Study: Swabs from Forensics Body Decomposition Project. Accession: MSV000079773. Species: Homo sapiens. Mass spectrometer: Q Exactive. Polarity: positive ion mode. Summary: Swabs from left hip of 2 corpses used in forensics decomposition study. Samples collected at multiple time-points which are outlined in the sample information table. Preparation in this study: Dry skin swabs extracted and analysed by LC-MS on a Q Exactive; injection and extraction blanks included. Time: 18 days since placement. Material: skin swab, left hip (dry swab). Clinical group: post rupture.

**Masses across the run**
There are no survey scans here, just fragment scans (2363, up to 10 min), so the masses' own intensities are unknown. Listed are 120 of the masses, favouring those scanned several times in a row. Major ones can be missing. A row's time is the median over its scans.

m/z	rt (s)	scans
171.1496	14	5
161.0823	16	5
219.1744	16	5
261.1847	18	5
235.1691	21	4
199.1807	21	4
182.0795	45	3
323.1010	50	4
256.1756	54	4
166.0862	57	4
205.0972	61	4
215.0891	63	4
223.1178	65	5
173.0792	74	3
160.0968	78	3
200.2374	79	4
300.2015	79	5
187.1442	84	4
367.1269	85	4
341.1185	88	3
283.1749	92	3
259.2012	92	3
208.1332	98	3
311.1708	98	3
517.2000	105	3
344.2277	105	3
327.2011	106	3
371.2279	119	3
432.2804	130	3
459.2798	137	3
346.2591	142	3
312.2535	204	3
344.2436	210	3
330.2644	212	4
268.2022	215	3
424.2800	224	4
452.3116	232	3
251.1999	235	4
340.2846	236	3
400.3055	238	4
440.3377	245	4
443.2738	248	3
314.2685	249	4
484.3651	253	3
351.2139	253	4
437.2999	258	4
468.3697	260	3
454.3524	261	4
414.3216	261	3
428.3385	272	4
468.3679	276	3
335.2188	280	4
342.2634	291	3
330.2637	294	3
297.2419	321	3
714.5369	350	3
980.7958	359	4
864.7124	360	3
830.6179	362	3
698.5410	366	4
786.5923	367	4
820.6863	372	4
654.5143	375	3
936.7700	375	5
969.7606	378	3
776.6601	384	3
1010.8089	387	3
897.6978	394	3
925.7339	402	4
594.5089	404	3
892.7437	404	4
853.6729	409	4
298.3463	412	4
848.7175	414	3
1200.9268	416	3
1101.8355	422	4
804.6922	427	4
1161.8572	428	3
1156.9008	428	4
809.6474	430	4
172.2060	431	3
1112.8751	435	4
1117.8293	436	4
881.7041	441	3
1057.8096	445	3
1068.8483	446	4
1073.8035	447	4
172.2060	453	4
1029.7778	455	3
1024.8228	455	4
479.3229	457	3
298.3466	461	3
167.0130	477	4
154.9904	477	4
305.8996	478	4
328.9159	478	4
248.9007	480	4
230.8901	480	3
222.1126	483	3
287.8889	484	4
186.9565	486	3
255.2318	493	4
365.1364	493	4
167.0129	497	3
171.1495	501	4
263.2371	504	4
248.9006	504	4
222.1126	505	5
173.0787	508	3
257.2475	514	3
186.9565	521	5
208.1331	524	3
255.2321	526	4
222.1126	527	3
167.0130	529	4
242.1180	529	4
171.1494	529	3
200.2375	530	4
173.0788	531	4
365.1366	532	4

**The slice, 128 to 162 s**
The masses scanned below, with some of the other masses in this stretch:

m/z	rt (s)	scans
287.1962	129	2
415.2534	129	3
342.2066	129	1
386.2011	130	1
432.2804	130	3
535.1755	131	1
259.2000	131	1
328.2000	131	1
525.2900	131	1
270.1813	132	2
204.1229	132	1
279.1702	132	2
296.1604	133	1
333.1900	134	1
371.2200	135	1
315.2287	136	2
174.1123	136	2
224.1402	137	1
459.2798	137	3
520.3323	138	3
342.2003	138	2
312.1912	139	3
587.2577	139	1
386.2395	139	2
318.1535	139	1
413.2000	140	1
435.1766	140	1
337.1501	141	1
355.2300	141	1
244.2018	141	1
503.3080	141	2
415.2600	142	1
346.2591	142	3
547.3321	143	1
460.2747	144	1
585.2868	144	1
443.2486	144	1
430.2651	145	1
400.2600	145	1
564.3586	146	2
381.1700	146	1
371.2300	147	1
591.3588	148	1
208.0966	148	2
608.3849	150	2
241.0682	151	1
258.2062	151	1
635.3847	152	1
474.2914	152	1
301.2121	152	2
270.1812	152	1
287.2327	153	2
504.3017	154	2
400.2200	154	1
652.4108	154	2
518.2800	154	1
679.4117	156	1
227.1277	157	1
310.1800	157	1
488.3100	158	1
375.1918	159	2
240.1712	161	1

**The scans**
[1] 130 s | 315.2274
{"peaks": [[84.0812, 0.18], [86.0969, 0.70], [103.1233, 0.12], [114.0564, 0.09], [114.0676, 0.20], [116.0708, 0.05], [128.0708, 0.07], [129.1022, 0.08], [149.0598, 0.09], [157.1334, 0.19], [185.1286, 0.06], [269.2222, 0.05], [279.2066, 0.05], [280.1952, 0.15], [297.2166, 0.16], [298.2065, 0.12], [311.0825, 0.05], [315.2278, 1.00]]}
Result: Best ion formula, uncertain: C16H31N2O4+.
Annotated peaks:
84.0812 C5H10N+
86.0969 C5H12N+
103.1233 C5H15N2+
128.0708 C6H10NO2+
129.1022 C6H13N2O+
149.0598 C9H9O2+
157.1334 C8H17N2O+
185.1286 C9H17N2O2+
269.2222 C15H29N2O2+ loss of CH2O2
279.2066 C16H27N2O2+ loss of 2 H2O
297.2166 C16H29N2O3+ loss of H2O
315.2278 C16H31N2O4+ (precursor)

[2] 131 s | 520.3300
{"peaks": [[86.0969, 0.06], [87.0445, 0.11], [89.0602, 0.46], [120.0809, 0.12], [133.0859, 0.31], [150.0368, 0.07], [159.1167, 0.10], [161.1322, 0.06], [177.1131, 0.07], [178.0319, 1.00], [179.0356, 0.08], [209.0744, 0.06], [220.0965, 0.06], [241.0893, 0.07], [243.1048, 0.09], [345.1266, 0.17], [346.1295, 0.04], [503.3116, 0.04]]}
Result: Best ion formula, uncertain: C22H50NO12+.

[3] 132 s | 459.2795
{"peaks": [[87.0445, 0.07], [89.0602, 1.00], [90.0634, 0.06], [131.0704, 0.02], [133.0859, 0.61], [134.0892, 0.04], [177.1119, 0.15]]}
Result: Tentative: decaethylene glycol (C20H42O11, [M+H]+), C(COCCOCCOCCOCCOCCO)OCCOCCOCCOCCO, or a close isomer.
Annotated peaks:
87.0445 C4H7O2+
89.0602 C4H9O2+
131.0704 C6H11O3+
177.1119 C8H17O4+

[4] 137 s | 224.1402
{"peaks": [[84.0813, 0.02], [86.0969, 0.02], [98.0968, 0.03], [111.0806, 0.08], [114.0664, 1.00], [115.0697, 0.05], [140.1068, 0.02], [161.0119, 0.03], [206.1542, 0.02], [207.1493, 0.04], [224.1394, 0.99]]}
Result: Low-mass fragments fit 114.0664 C4H8N3O+, 111.0806 C7H11O+. No formula scored well. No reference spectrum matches.

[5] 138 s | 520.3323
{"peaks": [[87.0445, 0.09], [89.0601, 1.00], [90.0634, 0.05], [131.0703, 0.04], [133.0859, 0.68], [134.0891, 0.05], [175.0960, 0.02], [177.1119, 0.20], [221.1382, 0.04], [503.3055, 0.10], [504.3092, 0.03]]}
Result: Level 2: undecaethylene glycol | C22H46O12 | [M+NH4]+ | OCCOCCOCCOCCOCCOCCOCCOCCOCCOCCOCCO.
Annotated peaks:
87.0445 C4H7O2+
89.0601 C4H9O2+
131.0703 C6H11O3+
175.0960 C8H15O4+
177.1119 C8H17O4+
221.1382 C10H21O5+
503.3055 C22H47O12+ loss of NH3

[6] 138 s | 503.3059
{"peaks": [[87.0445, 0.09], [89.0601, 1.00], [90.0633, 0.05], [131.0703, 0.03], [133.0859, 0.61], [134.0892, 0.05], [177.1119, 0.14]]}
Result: undecaethylene glycol, C22H46O12, [M+H]+, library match (level 2). SMILES OCCOCCOCCOCCOCCOCCOCCOCCOCCOCCOCCO.
Annotated peaks:
87.0445 C4H7O2+
89.0601 C4H9O2+
131.0703 C6H11O3+
177.1119 C8H17O4+

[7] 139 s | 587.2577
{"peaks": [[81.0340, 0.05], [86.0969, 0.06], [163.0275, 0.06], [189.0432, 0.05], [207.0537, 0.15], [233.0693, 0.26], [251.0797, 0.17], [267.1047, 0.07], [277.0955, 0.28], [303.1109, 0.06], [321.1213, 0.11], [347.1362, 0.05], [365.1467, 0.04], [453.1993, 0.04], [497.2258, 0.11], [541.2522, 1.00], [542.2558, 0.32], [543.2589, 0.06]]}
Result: Losses from the precursor: CH2O2 to 541.2522. Low-mass fragments fit 86.0969 C5H12N+. No formula scored well. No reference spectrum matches.

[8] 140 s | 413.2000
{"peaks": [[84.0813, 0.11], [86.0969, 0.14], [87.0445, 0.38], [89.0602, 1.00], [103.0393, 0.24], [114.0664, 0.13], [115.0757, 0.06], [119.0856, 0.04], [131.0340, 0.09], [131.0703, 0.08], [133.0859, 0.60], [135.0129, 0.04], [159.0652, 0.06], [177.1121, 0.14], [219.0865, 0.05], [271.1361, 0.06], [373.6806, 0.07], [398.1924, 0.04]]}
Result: Low-mass fragments fit 115.0757 C6H11O2+, 114.0664 C4H8N3O+, 103.0393 C4H7O3+, 89.0602 C4H9O2+, 87.0445 C4H7O2+, 86.0969 C5H12N+, 84.0813 C5H10N+. Commonly read as 89.0602 (polyethylene glycol unit), though other structures fit. No formula scored well. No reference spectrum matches.

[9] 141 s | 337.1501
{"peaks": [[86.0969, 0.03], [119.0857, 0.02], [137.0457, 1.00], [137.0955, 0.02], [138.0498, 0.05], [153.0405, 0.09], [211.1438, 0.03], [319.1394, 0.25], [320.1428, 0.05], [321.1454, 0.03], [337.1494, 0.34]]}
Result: Best ion formula, uncertain: C15H21N4O5+.
Annotated peaks:
137.0457 C5H5N4O+
153.0405 C5H5N4O2+
319.1394 C15H19N4O4+ loss of H2O
337.1494 C15H21N4O5+ (precursor)

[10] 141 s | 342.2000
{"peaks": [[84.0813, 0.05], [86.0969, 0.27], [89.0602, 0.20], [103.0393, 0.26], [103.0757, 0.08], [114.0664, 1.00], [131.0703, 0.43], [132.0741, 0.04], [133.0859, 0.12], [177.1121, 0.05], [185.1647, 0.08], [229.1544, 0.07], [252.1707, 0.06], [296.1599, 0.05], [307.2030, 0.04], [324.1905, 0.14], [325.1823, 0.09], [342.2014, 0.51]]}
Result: Losses from the precursor: H2O to 324.1905. Low-mass fragments fit 114.0664 C4H8N3O+, 103.0757 C5H11O2+, 103.0393 C4H7O3+, 89.0602 C4H9O2+, 86.0969 C5H12N+, 84.0813 C5H10N+. Commonly read as 89.0602 (polyethylene glycol unit), 86.0969 (leucine or isoleucine immonium), though other structures fit. Tentative formulas, best first: C14H29N3NaO5+ 0.08. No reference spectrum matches.

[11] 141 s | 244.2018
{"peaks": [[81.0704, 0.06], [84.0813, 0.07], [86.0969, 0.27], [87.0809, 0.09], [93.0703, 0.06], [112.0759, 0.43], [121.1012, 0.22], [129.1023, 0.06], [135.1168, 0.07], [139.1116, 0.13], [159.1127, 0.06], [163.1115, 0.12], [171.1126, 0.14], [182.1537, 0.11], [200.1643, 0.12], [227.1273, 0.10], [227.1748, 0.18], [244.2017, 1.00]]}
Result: Best ion formula, uncertain: C12H26N3O2+. The call may need more than this one scan.
Annotated peaks:
81.0704 C6H9+
84.0813 C5H10N+
86.0969 C5H12N+
87.0809 C5H11O+
93.0703 C7H9+
112.0759 C6H10NO+
121.1012 C9H13+
129.1023 C6H13N2O+
135.1168 C10H15+
139.1116 C9H15O+
159.1127 C7H15N2O2+ loss of C5H11N
171.1126 C8H15N2O2+ loss of C4H11N
182.1537 C11H20NO+ loss of CH6N2O
200.1643 C11H22NO2+ loss of CH4N2
227.1748 C12H23N2O2+ loss of NH3
244.2017 C12H26N3O2+ (precursor)

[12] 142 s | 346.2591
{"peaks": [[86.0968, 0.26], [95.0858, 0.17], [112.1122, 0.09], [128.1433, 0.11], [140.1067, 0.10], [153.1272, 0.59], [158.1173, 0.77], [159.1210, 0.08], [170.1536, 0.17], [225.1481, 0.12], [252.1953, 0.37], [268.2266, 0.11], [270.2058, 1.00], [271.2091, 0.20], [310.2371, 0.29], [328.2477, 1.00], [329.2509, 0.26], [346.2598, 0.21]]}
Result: Ion C18H36NO5+, likely [M+H]+ of C18H35NO5; structure open.
Annotated peaks:
86.0968 C5H12N+
95.0858 C7H11+
112.1122 C7H14N+
128.1433 C8H18N+
140.1067 C8H14NO+
153.1272 C10H17O+
158.1173 C8H16NO2+
170.1536 C10H20NO+
252.1953 C15H26NO2+
268.2266 C16H30NO2+ loss of C2H6O3
270.2058 C15H28NO3+ loss of C3H8O2
310.2371 C18H32NO3+ loss of 2 H2O
328.2477 C18H34NO4+ loss of H2O
346.2598 C18H36NO5+ (precursor)
Ranked candidates for C18H35NO5 [M+H]+:
CC1CCCC(C)(O)CCCN(C)C(C)C(O)C(C)(O)COC1=O 0.06
CC1CNC(C)C(O)C(C)(O)COC(=O)C(C)CCCC(C)(O)C1 0.03
CCC1OC(=O)C(C)CCCC(C)(O)CCCNC(C)C(O)C1O 0.03
other 0.88

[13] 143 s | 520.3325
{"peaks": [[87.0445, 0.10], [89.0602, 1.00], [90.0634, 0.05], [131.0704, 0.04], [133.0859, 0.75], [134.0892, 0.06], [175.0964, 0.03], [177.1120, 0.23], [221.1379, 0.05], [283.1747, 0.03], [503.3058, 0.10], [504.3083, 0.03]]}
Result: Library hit: undecaethylene glycol; C22H46O12; [M+NH4]+; OCCOCCOCCOCCOCCOCCOCCOCCOCCOCCOCCO.
Annotated peaks:
87.0445 C4H7O2+
89.0602 C4H9O2+
131.0704 C6H11O3+
175.0964 C8H15O4+
177.1120 C8H17O4+
221.1379 C10H21O5+
503.3058 C22H47O12+ loss of NH3

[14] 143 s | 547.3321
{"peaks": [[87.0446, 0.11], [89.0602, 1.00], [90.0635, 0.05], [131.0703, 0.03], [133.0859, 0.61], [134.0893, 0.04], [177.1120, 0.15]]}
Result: [M+H]+ of C24H50O13, probably dodecaethylene glycol, OCCOCCOCCOCCOCCOCCOCCOCCOCCOCCOCCOCCO. Class: Organooxygen compounds.
Annotated peaks:
87.0446 C4H7O2+
89.0602 C4H9O2+
177.1120 C8H17O4+
Ranked candidates for C24H50O13 [M+H]+:
dodecaethylene glycol, OCCOCCOCCOCCOCCOCCOCCOCCOCCOCCOCCOCCO 0.84
other 0.16

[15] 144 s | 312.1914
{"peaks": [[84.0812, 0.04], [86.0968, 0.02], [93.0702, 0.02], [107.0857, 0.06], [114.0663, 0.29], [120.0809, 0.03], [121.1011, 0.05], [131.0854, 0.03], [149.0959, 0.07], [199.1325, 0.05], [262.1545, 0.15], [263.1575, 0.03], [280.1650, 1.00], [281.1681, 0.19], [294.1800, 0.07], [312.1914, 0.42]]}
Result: Best ion formula, uncertain: C15H26N3O4+.
Annotated peaks:
107.0857 C8H11+
114.0663 C4H8N3O+
121.1011 C9H13+
149.0959 C10H13O+
199.1325 C11H19O3+
262.1545 C14H20N3O2+
280.1650 C14H22N3O3+ loss of CH4O
312.1914 C15H26N3O4+ (precursor)

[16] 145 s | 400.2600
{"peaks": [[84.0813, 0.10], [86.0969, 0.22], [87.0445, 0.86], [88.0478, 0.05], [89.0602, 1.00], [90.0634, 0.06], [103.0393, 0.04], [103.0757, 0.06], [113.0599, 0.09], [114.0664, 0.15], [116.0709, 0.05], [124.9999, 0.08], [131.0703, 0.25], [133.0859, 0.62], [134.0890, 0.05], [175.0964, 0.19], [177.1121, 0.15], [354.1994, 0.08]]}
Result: Low-mass fragments fit 116.0709 C5H10NO2+, 114.0664 C4H8N3O+, 113.0599 C6H9O2+, 103.0757 C5H11O2+, 89.0602 C4H9O2+, 87.0445 C4H7O2+, 86.0969 C5H12N+, 84.0813 C5H10N+. Commonly read as 89.0602 (polyethylene glycol unit), 86.0969 (leucine or isoleucine immonium), though other structures fit. No formula scored well. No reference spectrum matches.

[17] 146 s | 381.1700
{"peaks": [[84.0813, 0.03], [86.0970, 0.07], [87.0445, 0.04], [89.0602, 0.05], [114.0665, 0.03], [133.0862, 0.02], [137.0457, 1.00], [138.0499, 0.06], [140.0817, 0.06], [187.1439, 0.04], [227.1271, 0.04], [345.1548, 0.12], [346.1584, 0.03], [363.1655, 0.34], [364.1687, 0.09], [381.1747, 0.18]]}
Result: Low-mass fragments fit 140.0817 C6H10N3O+, 89.0602 C4H9O2+, 86.0970 C5H12N+. No formula scored well. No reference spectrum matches.

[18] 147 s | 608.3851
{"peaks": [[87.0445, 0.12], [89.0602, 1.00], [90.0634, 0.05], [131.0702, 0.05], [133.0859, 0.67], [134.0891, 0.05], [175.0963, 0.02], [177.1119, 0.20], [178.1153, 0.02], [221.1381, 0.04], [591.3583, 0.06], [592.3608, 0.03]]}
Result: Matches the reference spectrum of HO-PEG13-OH. Formula C26H54O14, ion [M+NH4]+, structure OCCOCCOCCOCCOCCOCCOCCOCCOCCOCCOCCOCCOCCO.
Annotated peaks:
87.0445 C4H7O2+
89.0602 C4H9O2+
177.1119 C8H17O4+
221.1381 C10H21O5+

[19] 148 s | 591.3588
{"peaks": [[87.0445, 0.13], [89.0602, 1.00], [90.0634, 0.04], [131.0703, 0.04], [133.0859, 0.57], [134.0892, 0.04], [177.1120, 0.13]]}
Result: Appears at about the same time as scan 18, and the two masses fit one molecule, C26H54O14, as [M+NH4]+ there and [M+H]+ here. Level 2: HO-PEG13-OH | C26H54O14 | [M+H]+ | OCCOCCOCCOCCOCCOCCOCCOCCOCCOCCOCCOCCOCCO.
Annotated peaks:
87.0445 C4H7O2+
89.0602 C4H9O2+
131.0703 C6H11O3+
177.1120 C8H17O4+

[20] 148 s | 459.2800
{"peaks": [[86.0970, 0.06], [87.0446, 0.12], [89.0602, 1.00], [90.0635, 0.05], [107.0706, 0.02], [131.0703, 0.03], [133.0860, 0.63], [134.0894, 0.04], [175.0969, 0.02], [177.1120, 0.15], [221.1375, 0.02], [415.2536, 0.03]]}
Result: C20H42O11, [M+H]+: decaethylene glycol or an isomer (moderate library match). O(CCOCCOCCOCCO)CCOCCOCCOCCOCCOCCO.
Annotated peaks:
87.0446 C4H7O2+
89.0602 C4H9O2+
107.0706 C4H11O3+
131.0703 C6H11O3+
175.0969 C8H15O4+
177.1120 C8H17O4+
415.2536 C18H39O10+ loss of C2H4O

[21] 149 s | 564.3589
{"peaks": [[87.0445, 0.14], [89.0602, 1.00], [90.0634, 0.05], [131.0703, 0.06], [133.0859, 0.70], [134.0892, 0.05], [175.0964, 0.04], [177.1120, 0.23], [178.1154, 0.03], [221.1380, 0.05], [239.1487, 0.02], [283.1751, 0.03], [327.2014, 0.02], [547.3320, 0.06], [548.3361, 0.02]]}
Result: Comes out with scan 14, and the two masses fit one molecule, C24H50O13, as [M+H]+ there and [M+NH4]+ here. Level 2: dodecaethylene glycol | C24H50O13 | [M+NH4]+ | OCCOCCOCCOCCOCCOCCOCCOCCOCCOCCOCCOCCO.
Annotated peaks:
87.0445 C4H7O2+
89.0602 C4H9O2+
131.0703 C6H11O3+
175.0964 C8H15O4+
177.1120 C8H17O4+
221.1380 C10H21O5+
547.3320 C24H51O13+ loss of NH3

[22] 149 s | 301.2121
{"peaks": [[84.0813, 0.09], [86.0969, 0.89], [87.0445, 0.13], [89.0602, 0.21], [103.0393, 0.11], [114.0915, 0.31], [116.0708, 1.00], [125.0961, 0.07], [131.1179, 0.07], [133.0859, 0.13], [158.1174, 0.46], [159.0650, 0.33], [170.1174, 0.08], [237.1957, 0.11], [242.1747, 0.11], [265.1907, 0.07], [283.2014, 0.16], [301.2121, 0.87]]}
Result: Composition C15H29N2O4+; not identified further.
Annotated peaks:
84.0813 C5H10N+
86.0969 C5H12N+
87.0445 C4H7O2+
103.0393 C4H7O3+
114.0915 C6H12NO+
116.0708 C5H10NO2+
125.0961 C8H13O+
131.1179 C6H15N2O+
158.1174 C8H16NO2+
159.0650 C7H11O4+
170.1174 C9H16NO2+
237.1957 C14H25N2O+ loss of CH2O2 + H2O
242.1747 C13H24NO3+ loss of C2H5NO
265.1907 C15H25N2O2+ loss of 2 H2O
283.2014 C15H27N2O3+ loss of H2O
301.2121 C15H29N2O4+ (precursor)

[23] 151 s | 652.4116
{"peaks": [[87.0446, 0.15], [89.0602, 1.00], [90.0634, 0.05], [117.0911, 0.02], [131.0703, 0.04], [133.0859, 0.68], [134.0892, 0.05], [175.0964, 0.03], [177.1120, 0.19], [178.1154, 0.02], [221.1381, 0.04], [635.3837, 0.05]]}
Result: Level 3: C28H58O15 | [M+NH4]+ | HO-PEG14-OH or isomer | OCCOCCOCCOCCOCCOCCOCCOCCOCCOCCOCCOCCOCCOCCO.
Annotated peaks:
87.0446 C4H7O2+
89.0602 C4H9O2+
117.0911 C6H13O2+
131.0703 C6H11O3+
175.0964 C8H15O4+
177.1120 C8H17O4+
221.1381 C10H21O5+

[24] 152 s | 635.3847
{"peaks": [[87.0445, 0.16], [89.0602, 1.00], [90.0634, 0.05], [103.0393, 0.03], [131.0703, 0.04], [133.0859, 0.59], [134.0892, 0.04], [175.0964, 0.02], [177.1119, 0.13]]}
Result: Appears at about the same time as scan 23, and together they fit one molecule, C28H58O15, as [M+NH4]+ there and [M+H]+ here. [M+H]+ of C28H58O15, probably HO-PEG14-OH, OCCOCCOCCOCCOCCOCCOCCOCCOCCOCCOCCOCCOCCOCCO.
Annotated peaks:
87.0445 C4H7O2+
89.0602 C4H9O2+
131.0703 C6H11O3+
177.1119 C8H17O4+
Ranked candidates for C28H58O15 [M+H]+:
HO-PEG14-OH, OCCOCCOCCOCCOCCOCCOCCOCCOCCOCCOCCOCCOCCOCCO 0.83
other 0.17

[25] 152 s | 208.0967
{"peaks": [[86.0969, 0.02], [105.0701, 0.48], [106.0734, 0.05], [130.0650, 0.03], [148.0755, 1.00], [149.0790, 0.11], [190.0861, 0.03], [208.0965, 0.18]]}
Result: Ion C11H14NO3+, likely [M+H]+ of C11H13NO3; structure open.
Annotated peaks:
105.0701 C8H9+
148.0755 C9H10NO+ loss of C2H4O2
208.0965 C11H14NO3+ (precursor)
Ranked candidates for C11H13NO3 [M+H]+:
methyl 2-oxo-2-(2-phenylethylamino)acetate, COC(=O)C(=O)NCCc1ccccc1 0.22
3-oxo-3-(2-phenylethylamino)propanoic acid, O=C(O)CC(=O)NCCc1ccccc1 (in silico) 0.14
other 0.64

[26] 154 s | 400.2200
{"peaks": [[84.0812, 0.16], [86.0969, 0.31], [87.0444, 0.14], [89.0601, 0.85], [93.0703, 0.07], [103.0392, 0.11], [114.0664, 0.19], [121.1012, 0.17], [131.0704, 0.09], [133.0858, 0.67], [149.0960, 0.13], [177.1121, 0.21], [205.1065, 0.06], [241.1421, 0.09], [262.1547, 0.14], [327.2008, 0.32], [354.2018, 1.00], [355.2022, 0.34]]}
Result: Low-mass fragments fit 131.0704 C6H11O3+, 121.1012 C9H13+, 114.0664 C4H8N3O+, 103.0392 C4H7O3+, 93.0703 C7H9+, 89.0601 C4H9O2+, 87.0444 C4H7O2+, 86.0969 C5H12N+, 84.0812 C5H10N+. Commonly read as 89.0601 (polyethylene glycol unit), 86.0969 (leucine or isoleucine immonium), 84.0812 (lysine or pipecolate immonium), though other structures fit. No formula scored well. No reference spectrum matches.

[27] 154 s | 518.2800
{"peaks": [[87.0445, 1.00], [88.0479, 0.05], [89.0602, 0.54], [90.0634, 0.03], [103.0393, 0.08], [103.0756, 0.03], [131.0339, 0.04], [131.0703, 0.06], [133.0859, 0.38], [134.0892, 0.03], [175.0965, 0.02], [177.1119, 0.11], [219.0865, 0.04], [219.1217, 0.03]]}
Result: Ion C21H44NO13+, likely [M+NH4]+ of C21H40O13; structure open.
Annotated peaks:
87.0445 C4H7O2+
89.0602 C4H9O2+
103.0393 C4H7O3+
131.0339 C5H7O4+
131.0703 C6H11O3+
177.1119 C8H17O4+
Ranked candidates for C21H40O13 [M+NH4]+:
COC(=O)COCCOCCOCCOCCOCCOCCOCCOCCOCC(=O)O 0.22
C=CC(=O)OCOCOCOCOCCOCCOCCOCCOCCOCCOCCO 0.04
other 0.74

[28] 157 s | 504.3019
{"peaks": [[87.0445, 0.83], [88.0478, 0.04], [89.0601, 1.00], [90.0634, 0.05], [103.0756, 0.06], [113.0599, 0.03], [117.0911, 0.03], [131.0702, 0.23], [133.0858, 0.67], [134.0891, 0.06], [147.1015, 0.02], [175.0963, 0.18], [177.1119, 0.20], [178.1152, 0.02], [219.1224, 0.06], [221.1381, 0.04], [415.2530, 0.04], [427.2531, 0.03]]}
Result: Ion C21H46NO12+, likely [M+NH4]+ of C21H42O12; structure open.
Annotated peaks:
87.0445 C4H7O2+
89.0601 C4H9O2+
103.0756 C5H11O2+
131.0702 C6H11O3+
175.0963 C8H15O4+
177.1119 C8H17O4+
219.1224 C10H19O5+
Ranked candidates for C21H42O12 [M+NH4]+:
O=C(O)CCOCCOCCOCCOCCOCCOCCOCCOCCOCCO 0.13
COC(=O)COCCOCCOCCOCCOCCOCCOCCOCCOCCO 0.12
other 0.75

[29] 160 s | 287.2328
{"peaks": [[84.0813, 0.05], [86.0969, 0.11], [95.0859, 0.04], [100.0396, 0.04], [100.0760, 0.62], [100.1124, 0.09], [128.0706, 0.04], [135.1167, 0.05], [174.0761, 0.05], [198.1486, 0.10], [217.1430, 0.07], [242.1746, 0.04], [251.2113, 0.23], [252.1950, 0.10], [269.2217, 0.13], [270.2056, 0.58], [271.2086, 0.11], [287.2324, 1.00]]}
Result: Ion C15H31N2O3+, likely [M+H]+ of C15H30N2O3; structure open.
Annotated peaks:
84.0813 C5H10N+
86.0969 C5H12N+
95.0859 C7H11+
100.0396 C4H6NO2+
100.0760 C5H10NO+
100.1124 C6H14N+
128.0706 C6H10NO2+
135.1167 C10H15+
198.1486 C11H20NO2+ loss of C4H11NO
242.1746 C13H24NO3+ loss of C2H7N
251.2113 C15H27N2O+ loss of 2 H2O
252.1950 C15H26NO2+ loss of H2O + NH3
269.2217 C15H29N2O2+ loss of H2O
270.2056 C15H28NO3+ loss of NH3
287.2324 C15H31N2O3+ (precursor)
Ranked candidates for C15H30N2O3 [M+H]+:
NCCCCNC(=O)CCCCCCCCCC(=O)O (in silico) 0.15
other 0.85

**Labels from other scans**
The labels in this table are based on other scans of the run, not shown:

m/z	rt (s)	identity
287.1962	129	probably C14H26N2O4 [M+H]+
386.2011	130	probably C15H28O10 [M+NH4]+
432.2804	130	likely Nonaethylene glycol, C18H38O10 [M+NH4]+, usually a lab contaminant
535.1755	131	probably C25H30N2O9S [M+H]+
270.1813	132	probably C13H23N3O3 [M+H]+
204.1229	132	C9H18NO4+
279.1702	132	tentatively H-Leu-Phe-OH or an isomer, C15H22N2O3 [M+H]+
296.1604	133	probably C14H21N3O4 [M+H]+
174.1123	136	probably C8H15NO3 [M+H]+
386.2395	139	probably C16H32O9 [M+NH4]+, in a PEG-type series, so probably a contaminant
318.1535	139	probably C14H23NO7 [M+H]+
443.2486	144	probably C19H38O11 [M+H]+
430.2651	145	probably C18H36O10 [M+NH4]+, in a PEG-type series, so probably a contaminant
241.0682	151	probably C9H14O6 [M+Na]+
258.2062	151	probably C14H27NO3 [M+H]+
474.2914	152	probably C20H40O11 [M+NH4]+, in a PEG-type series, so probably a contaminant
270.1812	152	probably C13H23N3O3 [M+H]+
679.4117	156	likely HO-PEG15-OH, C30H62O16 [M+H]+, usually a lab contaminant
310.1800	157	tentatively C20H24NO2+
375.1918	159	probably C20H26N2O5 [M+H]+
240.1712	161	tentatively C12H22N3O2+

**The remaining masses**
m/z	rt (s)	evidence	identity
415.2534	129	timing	probably [M+H]+ of the molecule that gives 432.2804 (likely Nonaethylene glycol), usually a lab contaminant
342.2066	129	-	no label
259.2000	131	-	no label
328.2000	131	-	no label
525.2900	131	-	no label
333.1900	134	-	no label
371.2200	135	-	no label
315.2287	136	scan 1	tentatively C16H31N2O4+
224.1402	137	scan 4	no label
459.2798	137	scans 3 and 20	tentatively decaethylene glycol or an isomer, C20H42O11 [M+H]+, usually a lab contaminant
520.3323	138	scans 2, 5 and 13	putatively undecaethylene glycol, C22H46O12 [M+NH4]+, usually a lab contaminant
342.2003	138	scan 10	no label
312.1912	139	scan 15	tentatively C15H26N3O4+
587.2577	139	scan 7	no label
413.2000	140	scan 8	no label
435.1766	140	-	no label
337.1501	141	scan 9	tentatively C15H21N4O5+
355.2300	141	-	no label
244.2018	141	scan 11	tentatively C12H26N3O2+
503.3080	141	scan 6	putatively undecaethylene glycol, C22H46O12 [M+H]+, usually a lab contaminant
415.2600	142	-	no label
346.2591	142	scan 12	probably C18H35NO5 [M+H]+
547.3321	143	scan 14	likely dodecaethylene glycol, C24H50O13 [M+H]+, usually a lab contaminant
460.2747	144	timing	probably [M+NH4]+ of the molecule that gives 443.2486 (C19H38O11)
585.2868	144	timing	probably [M+K]+ of the molecule that gives 547.3321 (likely dodecaethylene glycol), usually a lab contaminant
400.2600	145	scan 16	no label
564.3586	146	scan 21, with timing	probably [M+NH4]+ of the molecule that gives 547.3321 (likely dodecaethylene glycol), usually a lab contaminant
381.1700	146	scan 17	no label
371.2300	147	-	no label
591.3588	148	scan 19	putatively HO-PEG13-OH, C26H54O14 [M+H]+, usually a lab contaminant
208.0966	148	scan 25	probably C11H13NO3 [M+H]+
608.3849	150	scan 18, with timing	probably [M+NH4]+ of the molecule that gives 591.3588 (putatively HO-PEG13-OH), usually a lab contaminant
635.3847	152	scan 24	likely HO-PEG14-OH, C28H58O15 [M+H]+, usually a lab contaminant
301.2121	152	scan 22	C15H29N2O4+
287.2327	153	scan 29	probably C15H30N2O3 [M+H]+
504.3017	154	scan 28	probably C21H42O12 [M+NH4]+, in a PEG-type series, so probably a contaminant
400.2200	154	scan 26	no label
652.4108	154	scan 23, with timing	probably [M+NH4]+ of the molecule that gives 635.3847 (likely HO-PEG14-OH), usually a lab contaminant
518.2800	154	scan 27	probably C21H40O13 [M+NH4]+
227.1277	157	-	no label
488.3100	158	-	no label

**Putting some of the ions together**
- At 130 s, 2 masses probably come from one molecule, likely Nonaethylene glycol (C18H38O10), usually a lab contaminant: 432.2804 [M+NH4]+ and 415.2534 [M+H]+.
- At 143 s, 3 masses probably come from one molecule, likely dodecaethylene glycol (C24H50O13), usually a lab contaminant: 547.3321 [M+H]+, 564.3586 [M+NH4]+ and 585.2868 [M+K]+.
- At 144 s, 2 masses probably come from one molecule, C19H38O11: 443.2486 [M+H]+ and 460.2747 [M+NH4]+.
- At 148 s, 2 masses probably come from one molecule, putatively HO-PEG13-OH (C26H54O14), usually a lab contaminant: 591.3588 [M+H]+ and 608.3849 [M+NH4]+.
- At 152 s, 2 masses probably come from one molecule, likely HO-PEG14-OH (C28H58O15), usually a lab contaminant: 635.3847 [M+H]+ and 652.4108 [M+NH4]+.